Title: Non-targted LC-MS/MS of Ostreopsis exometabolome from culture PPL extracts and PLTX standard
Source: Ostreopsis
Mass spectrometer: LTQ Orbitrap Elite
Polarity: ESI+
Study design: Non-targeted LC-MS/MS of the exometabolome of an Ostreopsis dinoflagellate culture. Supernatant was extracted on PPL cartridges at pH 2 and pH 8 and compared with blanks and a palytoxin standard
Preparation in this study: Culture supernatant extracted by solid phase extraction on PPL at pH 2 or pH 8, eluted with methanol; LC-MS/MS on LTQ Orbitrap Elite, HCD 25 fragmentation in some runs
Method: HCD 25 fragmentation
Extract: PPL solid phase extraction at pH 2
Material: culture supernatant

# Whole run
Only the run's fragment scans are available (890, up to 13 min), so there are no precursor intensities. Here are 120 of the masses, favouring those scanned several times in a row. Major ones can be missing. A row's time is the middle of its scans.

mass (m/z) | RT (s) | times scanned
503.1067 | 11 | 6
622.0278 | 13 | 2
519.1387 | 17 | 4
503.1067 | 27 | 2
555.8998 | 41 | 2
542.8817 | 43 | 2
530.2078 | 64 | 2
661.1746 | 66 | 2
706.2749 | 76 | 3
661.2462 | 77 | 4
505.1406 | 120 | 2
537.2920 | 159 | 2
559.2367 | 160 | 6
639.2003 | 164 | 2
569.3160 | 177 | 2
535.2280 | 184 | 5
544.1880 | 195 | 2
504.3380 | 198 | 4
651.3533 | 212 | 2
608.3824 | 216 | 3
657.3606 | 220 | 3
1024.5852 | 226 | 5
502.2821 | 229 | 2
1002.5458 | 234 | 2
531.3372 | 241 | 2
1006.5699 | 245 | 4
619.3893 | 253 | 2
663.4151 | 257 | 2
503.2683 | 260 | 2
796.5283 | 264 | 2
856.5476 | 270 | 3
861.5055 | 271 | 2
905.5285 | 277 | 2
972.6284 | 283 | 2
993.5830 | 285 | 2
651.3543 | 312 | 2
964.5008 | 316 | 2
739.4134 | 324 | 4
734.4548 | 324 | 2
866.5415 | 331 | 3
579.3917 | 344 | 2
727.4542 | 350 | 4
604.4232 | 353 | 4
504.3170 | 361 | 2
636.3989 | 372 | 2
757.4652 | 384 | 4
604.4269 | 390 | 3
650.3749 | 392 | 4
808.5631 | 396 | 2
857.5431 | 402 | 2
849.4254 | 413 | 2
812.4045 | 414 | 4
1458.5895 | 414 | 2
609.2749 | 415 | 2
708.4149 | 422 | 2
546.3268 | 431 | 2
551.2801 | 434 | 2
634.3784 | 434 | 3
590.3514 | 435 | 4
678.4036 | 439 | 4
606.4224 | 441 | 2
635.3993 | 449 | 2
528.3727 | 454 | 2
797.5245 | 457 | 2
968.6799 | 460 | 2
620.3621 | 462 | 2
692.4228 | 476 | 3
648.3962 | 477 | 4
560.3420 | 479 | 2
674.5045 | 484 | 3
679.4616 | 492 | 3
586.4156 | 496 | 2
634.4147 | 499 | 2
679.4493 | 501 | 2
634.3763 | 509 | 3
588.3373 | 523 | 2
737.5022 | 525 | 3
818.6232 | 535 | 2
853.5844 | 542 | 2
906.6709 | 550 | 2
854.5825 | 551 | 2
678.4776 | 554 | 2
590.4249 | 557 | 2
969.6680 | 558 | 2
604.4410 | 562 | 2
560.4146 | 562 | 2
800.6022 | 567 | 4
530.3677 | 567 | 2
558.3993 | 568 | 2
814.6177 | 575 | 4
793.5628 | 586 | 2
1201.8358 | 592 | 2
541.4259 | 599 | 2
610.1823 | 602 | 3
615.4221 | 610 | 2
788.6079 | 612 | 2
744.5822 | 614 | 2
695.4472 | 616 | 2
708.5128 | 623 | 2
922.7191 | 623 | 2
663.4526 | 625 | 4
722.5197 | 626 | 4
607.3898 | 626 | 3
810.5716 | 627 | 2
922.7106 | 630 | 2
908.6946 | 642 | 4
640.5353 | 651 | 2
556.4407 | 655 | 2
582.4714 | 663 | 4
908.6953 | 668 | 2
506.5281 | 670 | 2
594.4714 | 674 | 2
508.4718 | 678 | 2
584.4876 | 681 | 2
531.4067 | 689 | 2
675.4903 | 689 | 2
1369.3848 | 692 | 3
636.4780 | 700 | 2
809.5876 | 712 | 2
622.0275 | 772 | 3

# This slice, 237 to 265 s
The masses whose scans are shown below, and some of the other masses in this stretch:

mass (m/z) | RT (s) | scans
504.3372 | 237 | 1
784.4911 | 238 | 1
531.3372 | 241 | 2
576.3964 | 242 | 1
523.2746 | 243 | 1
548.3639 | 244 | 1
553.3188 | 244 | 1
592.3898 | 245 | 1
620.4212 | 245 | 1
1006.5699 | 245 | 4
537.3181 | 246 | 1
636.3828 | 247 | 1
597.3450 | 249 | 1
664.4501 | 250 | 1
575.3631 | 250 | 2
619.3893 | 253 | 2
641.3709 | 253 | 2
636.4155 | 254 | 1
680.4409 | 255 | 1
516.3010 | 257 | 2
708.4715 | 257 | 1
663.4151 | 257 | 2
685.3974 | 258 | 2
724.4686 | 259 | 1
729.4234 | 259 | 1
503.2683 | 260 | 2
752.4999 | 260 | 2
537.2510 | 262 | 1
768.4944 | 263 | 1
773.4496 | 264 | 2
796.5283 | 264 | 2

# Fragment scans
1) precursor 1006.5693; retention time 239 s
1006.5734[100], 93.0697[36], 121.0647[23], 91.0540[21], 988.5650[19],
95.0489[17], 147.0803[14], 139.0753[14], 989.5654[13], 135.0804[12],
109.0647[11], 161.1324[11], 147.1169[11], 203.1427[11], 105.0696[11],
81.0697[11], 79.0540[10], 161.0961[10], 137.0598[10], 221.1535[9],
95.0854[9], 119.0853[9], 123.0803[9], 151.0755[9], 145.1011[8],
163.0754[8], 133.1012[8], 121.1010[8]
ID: By mass alone: 161.1324 C12H17+, 151.0755 C9H11O2+, 147.1169 C11H15+, 145.1011 C11H13+, 135.0804 C9H11O+, 123.0803 C8H11O+, 121.1010 C9H13+, 121.0647 C8H9O+, 119.0853 C9H11+, 109.0647 C7H9O+, 105.0696 C8H9+, 95.0854 C7H11+, 93.0697 C7H9+, 91.0540 C7H7+, 81.0697 C6H9+, 79.0540 C6H7+. Often a marker: 91.0540 (benzyl or tropylium); isomers are possible.

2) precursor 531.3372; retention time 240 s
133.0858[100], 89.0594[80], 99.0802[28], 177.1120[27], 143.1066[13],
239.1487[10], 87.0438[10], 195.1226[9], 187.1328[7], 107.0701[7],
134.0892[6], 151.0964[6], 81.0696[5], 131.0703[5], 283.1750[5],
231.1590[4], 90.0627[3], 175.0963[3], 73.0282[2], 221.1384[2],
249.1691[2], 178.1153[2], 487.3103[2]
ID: Ion formula C24H51O12+; adduct and structure open.
Peak formulas, by exact mass: 81.0696 C6H9+ | 87.0438 C4H7O2+ | 89.0594 C4H9O2+ | 99.0802 C6H11O+ | 107.0701 C4H11O3+ | 131.0703 C6H11O3+ | 143.1066 C8H15O2+ | 151.0964 C6H15O4+ | 177.1120 C8H17O4+ | 187.1328 C10H19O3+ | 195.1226 C8H19O5+ | 231.1590 C12H23O4+ | 239.1487 C10H23O6+ | 283.1750 C12H27O7+

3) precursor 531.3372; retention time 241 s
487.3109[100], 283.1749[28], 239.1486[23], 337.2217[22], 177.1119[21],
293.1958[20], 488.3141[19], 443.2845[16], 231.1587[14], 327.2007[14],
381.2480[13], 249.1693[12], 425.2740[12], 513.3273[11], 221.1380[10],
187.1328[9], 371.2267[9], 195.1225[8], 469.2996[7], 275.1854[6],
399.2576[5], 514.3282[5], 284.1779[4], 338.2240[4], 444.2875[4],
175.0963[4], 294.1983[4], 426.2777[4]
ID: Tentative composition C24H51O12+.
Peak formulas, by exact mass: 177.1119 C8H17O4+ | 187.1328 C10H19O3+ | 195.1225 C8H19O5+ | 221.1380 C10H21O5+ | 231.1587 C12H23O4+ | 239.1486 C10H23O6+ | 249.1693 C12H25O5+ | 275.1854 C14H27O5+ | 283.1749 C12H27O7+ | 293.1958 C14H29O6+ | 327.2007 C14H31O8+ | 337.2217 C16H33O7+ | 371.2267 C16H35O9+ | 381.2480 C18H37O8+ | 399.2576 C18H39O9+ | 425.2740 C20H41O9+ | 443.2845 C20H43O10+ | 469.2996 C22H45O10+ | 487.3109 C22H47O11+ | 513.3273 C24H49O11+

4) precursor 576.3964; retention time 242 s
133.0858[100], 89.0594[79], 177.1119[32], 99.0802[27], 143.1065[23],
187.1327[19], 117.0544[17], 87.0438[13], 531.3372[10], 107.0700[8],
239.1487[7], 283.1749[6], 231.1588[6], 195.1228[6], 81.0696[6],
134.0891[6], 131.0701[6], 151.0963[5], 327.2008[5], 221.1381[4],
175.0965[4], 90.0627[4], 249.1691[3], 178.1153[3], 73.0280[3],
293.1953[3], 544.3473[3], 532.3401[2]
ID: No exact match. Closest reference: undecaethylene glycol, OCCOCCOCCOCCOCCOCCOCCOCCOCCOCCOCCO ([M+NH4]+ 520.3328), shifted by +56.0626 (+C4H8). Likely C26H54O12, observed as [M+NH4]+. The formula is firmer than the structure.
Peak formulas, by exact mass: 87.0438 C4H7O2+ | 89.0594 C4H9O2+ | 131.0701 C6H11O3+ | 143.1065 C8H15O2+ | 175.0965 C8H15O4+ | 177.1119 C8H17O4+ | 187.1327 C10H19O3+ | 221.1381 C10H21O5+ | 231.1588 C12H23O4+ | 327.2008 C14H31O8+

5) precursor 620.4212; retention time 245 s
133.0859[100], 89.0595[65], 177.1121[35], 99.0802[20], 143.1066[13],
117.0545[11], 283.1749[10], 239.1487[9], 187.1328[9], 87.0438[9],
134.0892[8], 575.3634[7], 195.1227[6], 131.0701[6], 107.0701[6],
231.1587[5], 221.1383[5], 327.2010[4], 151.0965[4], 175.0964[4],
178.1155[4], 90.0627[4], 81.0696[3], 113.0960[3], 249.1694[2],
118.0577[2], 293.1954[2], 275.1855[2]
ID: Likely formula C28H58O13 ([M+NH4]+, ion C28H62NO13+).
Chance of each structure for C28H58O13 [M+NH4]+: CCCCOCCOCCOCCOCCOCCOCCOCCOCCOCCOCCOCCOCCO: 10% | OCCOCCOCCOCCOCCOCCCCOCCCCOCCOCCOCCOCCOCCO: 4% | other: 86%
Peak formulas, by exact mass: 87.0438 C4H7O2+ | 89.0595 C4H9O2+ | 99.0802 C6H11O+ | 107.0701 C4H11O3+ | 117.0545 C5H9O3+ | 131.0701 C6H11O3+ | 143.1066 C8H15O2+ | 151.0965 C6H15O4+ | 175.0964 C8H15O4+ | 177.1121 C8H17O4+ | 187.1328 C10H19O3+ | 195.1227 C8H19O5+ | 221.1383 C10H21O5+ | 231.1587 C12H23O4+ | 239.1487 C10H23O6+ | 283.1749 C12H27O7+ | 327.2010 C14H31O8+ | 575.3634 C26H55O13+

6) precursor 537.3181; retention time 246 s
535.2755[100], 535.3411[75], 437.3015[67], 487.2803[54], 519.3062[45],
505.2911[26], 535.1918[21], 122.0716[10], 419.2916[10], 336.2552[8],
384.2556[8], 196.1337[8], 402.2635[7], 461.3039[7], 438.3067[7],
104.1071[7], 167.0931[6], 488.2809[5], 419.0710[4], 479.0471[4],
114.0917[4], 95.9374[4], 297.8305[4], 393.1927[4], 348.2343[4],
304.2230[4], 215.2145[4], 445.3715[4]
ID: Tentative composition C31H46NaO6+.

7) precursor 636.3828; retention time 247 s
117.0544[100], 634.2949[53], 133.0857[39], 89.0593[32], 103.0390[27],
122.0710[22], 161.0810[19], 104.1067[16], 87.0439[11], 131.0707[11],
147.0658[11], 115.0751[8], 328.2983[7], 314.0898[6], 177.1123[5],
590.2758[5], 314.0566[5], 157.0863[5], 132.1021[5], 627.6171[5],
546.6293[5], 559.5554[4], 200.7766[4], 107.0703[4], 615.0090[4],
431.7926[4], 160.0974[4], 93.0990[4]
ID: By mass alone: 157.0863 C8H13O3+, 131.0707 C6H11O3+, 122.0710 C6H8N3+, 117.0544 C5H9O3+, 115.0751 C6H11O2+, 104.1067 C5H14NO+, 103.0390 C4H7O3+, 89.0593 C4H9O2+, 87.0439 C4H7O2+. Often a marker: 104.1067 (choline), 89.0593 (polyethylene glycol unit); isomers are possible.

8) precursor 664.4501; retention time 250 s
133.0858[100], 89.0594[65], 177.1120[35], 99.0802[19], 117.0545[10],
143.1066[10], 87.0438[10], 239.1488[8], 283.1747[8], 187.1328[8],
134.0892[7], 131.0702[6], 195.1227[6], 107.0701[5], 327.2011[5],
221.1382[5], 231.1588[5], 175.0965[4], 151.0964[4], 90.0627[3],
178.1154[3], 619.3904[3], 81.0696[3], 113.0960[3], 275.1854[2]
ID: Likely formula C30H62O14 ([M+NH4]+, ion C30H66NO14+).
Chance of each structure for C30H62O14 [M+NH4]+: CC(C)COCCOCCOCCOCCOCCOCCOCCOCCOCCOCCOCCOCCOCCO: 7% | CCCCOCCOCCOCCOCCOCCOCCOCCOCCOCCOCCOCCOCCOCCO (in silico): 3% | other: 90%
Peak formulas, by exact mass: 87.0438 C4H7O2+ | 89.0594 C4H9O2+ | 99.0802 C6H11O+ | 107.0701 C4H11O3+ | 117.0545 C5H9O3+ | 131.0702 C6H11O3+ | 143.1066 C8H15O2+ | 175.0965 C8H15O4+ | 177.1120 C8H17O4+ | 187.1328 C10H19O3+ | 195.1227 C8H19O5+ | 221.1382 C10H21O5+ | 231.1588 C12H23O4+ | 239.1488 C10H23O6+ | 283.1747 C12H27O7+ | 327.2011 C14H31O8+

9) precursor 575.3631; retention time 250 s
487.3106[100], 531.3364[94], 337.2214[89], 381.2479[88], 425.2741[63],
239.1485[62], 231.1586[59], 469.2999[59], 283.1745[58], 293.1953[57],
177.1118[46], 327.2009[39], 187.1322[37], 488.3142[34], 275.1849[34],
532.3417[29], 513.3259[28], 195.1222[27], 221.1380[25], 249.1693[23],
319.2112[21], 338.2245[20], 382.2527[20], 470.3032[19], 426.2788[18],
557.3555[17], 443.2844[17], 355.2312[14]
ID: Likely formula C26H54O13 ([M+H]+, ion C26H55O13+). This scan alone may not settle the call.
Peak formulas, by exact mass: 177.1118 C8H17O4+ | 187.1322 C10H19O3+ | 195.1222 C8H19O5+ | 221.1380 C10H21O5+ | 231.1586 C12H23O4+ | 239.1485 C10H23O6+ | 249.1693 C12H25O5+ | 275.1849 C14H27O5+ | 283.1745 C12H27O7+ | 293.1953 C14H29O6+ | 327.2009 C14H31O8+ | 337.2214 C16H33O7+ | 355.2312 C16H35O8+ | 381.2479 C18H37O8+ | 425.2741 C20H41O9+ | 443.2844 C20H43O10+ | 469.2999 C22H45O10+ | 487.3106 C22H47O11+ | 513.3259 C24H49O11+ | 531.3364 C24H51O12+

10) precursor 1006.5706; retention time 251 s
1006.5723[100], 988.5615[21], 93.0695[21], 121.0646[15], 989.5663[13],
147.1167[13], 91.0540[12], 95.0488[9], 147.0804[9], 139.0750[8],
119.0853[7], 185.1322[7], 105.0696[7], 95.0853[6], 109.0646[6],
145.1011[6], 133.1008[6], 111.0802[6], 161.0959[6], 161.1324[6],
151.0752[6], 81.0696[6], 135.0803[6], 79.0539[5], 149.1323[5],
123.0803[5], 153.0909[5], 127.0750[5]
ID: Losses from the precursor: H2O to 988.5615. By mass alone: 161.1324 C12H17+, 149.1323 C11H17+, 147.1167 C11H15+, 145.1011 C11H13+, 135.0803 C9H11O+, 123.0803 C8H11O+, 121.0646 C8H9O+, 119.0853 C9H11+, 111.0802 C7H11O+, 109.0646 C7H9O+, 105.0696 C8H9+, 95.0853 C7H11+, 93.0695 C7H9+, 91.0540 C7H7+, 81.0696 C6H9+, 79.0539 C6H7+. Often a marker: 91.0540 (benzyl or tropylium); isomers are possible.

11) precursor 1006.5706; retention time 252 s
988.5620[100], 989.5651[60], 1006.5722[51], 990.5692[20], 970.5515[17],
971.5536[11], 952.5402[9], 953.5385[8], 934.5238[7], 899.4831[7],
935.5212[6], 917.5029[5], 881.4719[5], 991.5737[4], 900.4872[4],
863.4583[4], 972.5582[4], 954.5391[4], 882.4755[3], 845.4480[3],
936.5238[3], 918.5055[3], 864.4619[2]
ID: Losses from the precursor: H2O to 988.5620, 2 H2O to 970.5515.

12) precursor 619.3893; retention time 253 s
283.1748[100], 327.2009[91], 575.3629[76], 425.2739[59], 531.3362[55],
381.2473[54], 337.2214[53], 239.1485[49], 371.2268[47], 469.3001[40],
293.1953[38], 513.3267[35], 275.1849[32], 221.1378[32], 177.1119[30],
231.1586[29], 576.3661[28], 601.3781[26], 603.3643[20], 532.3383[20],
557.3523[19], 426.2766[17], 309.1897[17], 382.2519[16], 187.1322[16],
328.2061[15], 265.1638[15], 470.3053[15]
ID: Ion formula C28H59O14+; adduct and structure open. Another ion of the same compound would help confirm this.
Peak formulas, by exact mass: 177.1119 C8H17O4+ | 187.1322 C10H19O3+ | 221.1378 C10H21O5+ | 231.1586 C12H23O4+ | 239.1485 C10H23O6+ | 265.1638 C12H25O6+ | 275.1849 C14H27O5+ | 283.1748 C12H27O7+ | 293.1953 C14H29O6+ | 309.1897 C14H29O7+ | 327.2009 C14H31O8+ | 337.2214 C16H33O7+ | 371.2268 C16H35O9+ | 381.2473 C18H37O8+ | 425.2739 C20H41O9+ | 469.3001 C22H45O10+ | 513.3267 C24H49O11+ | 531.3362 C24H51O12+ | 557.3523 C26H53O12+ | 575.3629 C26H55O13+ | 601.3781 C28H57O13+

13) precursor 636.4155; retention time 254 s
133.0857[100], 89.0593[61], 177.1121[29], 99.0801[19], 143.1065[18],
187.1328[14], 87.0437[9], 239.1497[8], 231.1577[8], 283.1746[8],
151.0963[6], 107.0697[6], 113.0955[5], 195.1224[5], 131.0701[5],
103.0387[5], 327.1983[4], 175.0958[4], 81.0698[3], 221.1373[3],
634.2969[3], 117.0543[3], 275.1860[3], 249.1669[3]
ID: Likely formula C28H58O14 ([M+NH4]+, ion C28H62NO14+).
Peak formulas, by exact mass: 87.0437 C4H7O2+ | 89.0593 C4H9O2+ | 99.0801 C6H11O+ | 103.0387 C4H7O3+ | 107.0697 C4H11O3+ | 113.0955 C7H13O+ | 131.0701 C6H11O3+ | 143.1065 C8H15O2+ | 151.0963 C6H15O4+ | 177.1121 C8H17O4+ | 187.1328 C10H19O3+ | 195.1224 C8H19O5+ | 231.1577 C12H23O4+ | 239.1497 C10H23O6+ | 283.1746 C12H27O7+

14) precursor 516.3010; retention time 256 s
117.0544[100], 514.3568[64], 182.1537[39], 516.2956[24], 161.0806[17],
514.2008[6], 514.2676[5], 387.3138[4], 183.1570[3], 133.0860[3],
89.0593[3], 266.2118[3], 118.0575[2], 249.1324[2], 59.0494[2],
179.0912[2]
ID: Tentative composition C22H46NO12+. The call may need more than this one scan.
Peak formulas, by exact mass: 117.0544 C5H9O3+ | 161.0806 C7H13O4+ | 182.1537 C11H20NO+ | 516.2956 C22H46NO12+ precursor

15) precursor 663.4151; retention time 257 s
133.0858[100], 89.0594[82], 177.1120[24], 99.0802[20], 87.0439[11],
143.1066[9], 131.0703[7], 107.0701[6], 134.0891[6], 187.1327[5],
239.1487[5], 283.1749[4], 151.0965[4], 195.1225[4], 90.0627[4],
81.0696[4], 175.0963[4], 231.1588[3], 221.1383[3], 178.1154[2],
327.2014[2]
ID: Tentative composition C30H63O15+.
Peak formulas, by exact mass: 87.0439 C4H7O2+ | 89.0594 C4H9O2+ | 99.0802 C6H11O+ | 107.0701 C4H11O3+ | 131.0703 C6H11O3+ | 143.1066 C8H15O2+ | 177.1120 C8H17O4+ | 187.1327 C10H19O3+ | 239.1487 C10H23O6+ | 283.1749 C12H27O7+

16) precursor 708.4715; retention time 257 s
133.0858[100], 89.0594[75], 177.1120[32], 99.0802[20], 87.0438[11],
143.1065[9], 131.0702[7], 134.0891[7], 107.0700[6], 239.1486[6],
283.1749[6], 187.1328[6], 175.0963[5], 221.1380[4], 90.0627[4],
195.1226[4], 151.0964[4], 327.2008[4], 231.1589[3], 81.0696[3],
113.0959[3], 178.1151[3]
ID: Likely formula C32H66O15 ([M+NH4]+, ion C32H70NO15+). Likely class: Organooxygen compounds.
Chance of each structure for C32H66O15 [M+NH4]+: CCCCOCCOCCOCCOCCOCCOCCOCCOCCOCCOCCOCCOCCOCCOCCO: 33% | other: 67%
Peak formulas, by exact mass: 87.0438 C4H7O2+ | 89.0594 C4H9O2+ | 99.0802 C6H11O+ | 107.0700 C4H11O3+ | 131.0702 C6H11O3+ | 143.1065 C8H15O2+ | 175.0963 C8H15O4+ | 177.1120 C8H17O4+ | 187.1328 C10H19O3+ | 195.1226 C8H19O5+ | 221.1380 C10H21O5+ | 239.1486 C10H23O6+ | 283.1749 C12H27O7+

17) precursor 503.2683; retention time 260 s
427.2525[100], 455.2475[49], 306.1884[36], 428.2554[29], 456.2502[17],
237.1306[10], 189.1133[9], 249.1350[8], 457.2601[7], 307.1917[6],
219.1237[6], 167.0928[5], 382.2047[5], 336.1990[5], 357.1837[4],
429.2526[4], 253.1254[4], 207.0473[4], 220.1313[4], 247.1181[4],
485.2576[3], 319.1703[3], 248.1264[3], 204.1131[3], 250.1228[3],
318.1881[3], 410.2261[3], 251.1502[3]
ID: Formula candidates: C26H39N4O4S+ 0.40.

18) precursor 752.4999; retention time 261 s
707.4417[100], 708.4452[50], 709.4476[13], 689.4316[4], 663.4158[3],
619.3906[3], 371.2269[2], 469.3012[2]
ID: Likely formula C34H70O16 ([M+NH4]+, ion C34H74NO16+). Likely class: Organooxygen compounds. This scan alone may not settle the call.
Peak formulas, by exact mass: 689.4316 C32H65O15+ | 707.4417 C32H67O16+

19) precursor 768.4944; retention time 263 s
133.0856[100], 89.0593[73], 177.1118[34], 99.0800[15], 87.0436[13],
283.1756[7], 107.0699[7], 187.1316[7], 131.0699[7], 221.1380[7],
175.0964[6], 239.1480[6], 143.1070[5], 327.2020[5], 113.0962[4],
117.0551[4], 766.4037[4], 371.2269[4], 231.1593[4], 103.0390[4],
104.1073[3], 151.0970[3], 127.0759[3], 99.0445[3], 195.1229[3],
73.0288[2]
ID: Likely formula C34H70O17 ([M+NH4]+, ion C34H74NO17+).
Chance of each structure for C34H70O17 [M+NH4]+: CCC(CO)(COCCOCCOCCOCCOCCOCCOCCO)COCCOCCOCCOCCOCCOCCOCCO (in silico): 7% | CCC(COCCOCCOCCOCCO)(COCCOCCOCCOCCOCCO)COCCOCCOCCOCCOCCO (in silico): 4% | other: 89%
Peak formulas, by exact mass: 87.0436 C4H7O2+ | 89.0593 C4H9O2+ | 99.0800 C6H11O+ | 107.0699 C4H11O3+ | 113.0962 C7H13O+ | 117.0551 C5H9O3+ | 131.0699 C6H11O3+ | 143.1070 C8H15O2+ | 175.0964 C8H15O4+ | 177.1118 C8H17O4+ | 187.1316 C10H19O3+ | 221.1380 C10H21O5+ | 239.1480 C10H23O6+ | 283.1756 C12H27O7+ | 327.2020 C14H31O8+

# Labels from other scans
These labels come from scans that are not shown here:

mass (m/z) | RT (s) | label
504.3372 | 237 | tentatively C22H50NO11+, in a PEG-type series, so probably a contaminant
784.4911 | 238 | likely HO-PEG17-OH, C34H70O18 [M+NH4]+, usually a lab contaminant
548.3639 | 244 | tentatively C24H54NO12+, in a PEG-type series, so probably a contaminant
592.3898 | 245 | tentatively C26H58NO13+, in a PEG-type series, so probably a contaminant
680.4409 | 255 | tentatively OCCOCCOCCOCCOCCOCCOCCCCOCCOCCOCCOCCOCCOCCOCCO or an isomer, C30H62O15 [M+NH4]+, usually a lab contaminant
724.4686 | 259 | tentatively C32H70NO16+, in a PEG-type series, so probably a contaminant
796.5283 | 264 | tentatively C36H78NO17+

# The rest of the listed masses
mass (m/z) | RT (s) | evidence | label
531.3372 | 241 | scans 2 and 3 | C24H51O12+, in a PEG-type series, so probably a contaminant
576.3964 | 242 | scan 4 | probably C26H54O12 [M+NH4]+
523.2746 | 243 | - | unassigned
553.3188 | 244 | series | probably an ethoxylated polymer, in a series 44.026 Da apart in neutral mass
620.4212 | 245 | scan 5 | probably C28H58O13 [M+NH4]+
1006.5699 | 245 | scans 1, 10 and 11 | unassigned
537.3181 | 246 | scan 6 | tentatively C31H46NaO6+
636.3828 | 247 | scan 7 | unassigned
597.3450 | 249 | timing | probably [M+Na]+ of the molecule that gives 575.3631 (C26H54O13), in a PEG-type series, so probably a contaminant
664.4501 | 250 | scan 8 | probably C30H62O14 [M+NH4]+
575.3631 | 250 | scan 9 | probably C26H54O13 [M+H]+, in a PEG-type series, so probably a contaminant
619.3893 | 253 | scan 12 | probably C28H59O14+, in a PEG-type series, so probably a contaminant
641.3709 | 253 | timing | probably [M+Na]+ of the molecule that gives 636.4155 (C28H58O14), in a PEG-type series, so probably a contaminant
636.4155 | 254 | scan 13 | probably C28H58O14 [M+NH4]+, in a PEG-type series, so probably a contaminant
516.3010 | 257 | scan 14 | tentatively C22H46NO12+
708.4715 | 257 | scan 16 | probably C32H66O15 [M+NH4]+
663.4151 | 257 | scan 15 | tentatively C30H63O15+, in a PEG-type series, so probably a contaminant
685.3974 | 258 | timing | probably [M+Na]+ of the molecule that gives 680.4409 (C30H62O15), usually a lab contaminant
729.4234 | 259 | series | probably an ethoxylated polymer, in a series 44.026 Da apart in neutral mass
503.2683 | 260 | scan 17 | unassigned
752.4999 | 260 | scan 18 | probably C34H70O16 [M+NH4]+
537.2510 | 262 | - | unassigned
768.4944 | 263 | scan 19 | probably C34H70O17 [M+NH4]+, in a PEG-type series, so probably a contaminant
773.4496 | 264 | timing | probably [M+Na]+ of the molecule that gives 768.4944 (C34H70O17), in a PEG-type series, so probably a contaminant

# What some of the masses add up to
- At 250 s, 2 masses probably come from one molecule, C26H54O13, in a PEG-type series, so probably a contaminant: 575.3631 [M+H]+ and 597.3450 [M+Na]+.
- At 254 s, 2 masses probably come from one molecule, C28H58O14, in a PEG-type series, so probably a contaminant: 636.4155 [M+NH4]+ and 641.3709 [M+Na]+.
- At 255 s, 2 masses probably come from one molecule, tentatively OCCOCCOCCOCCOCCOCCOCCCCOCCOCCOCCOCCOCCOCCOCCO or an isomer (C30H62O15), usually a lab contaminant: 680.4409 [M+NH4]+ and 685.3974 [M+Na]+.
- At 263 s, 2 masses probably come from one molecule, C34H70O17, in a PEG-type series, so probably a contaminant: 768.4944 [M+NH4]+ and 773.4496 [M+Na]+.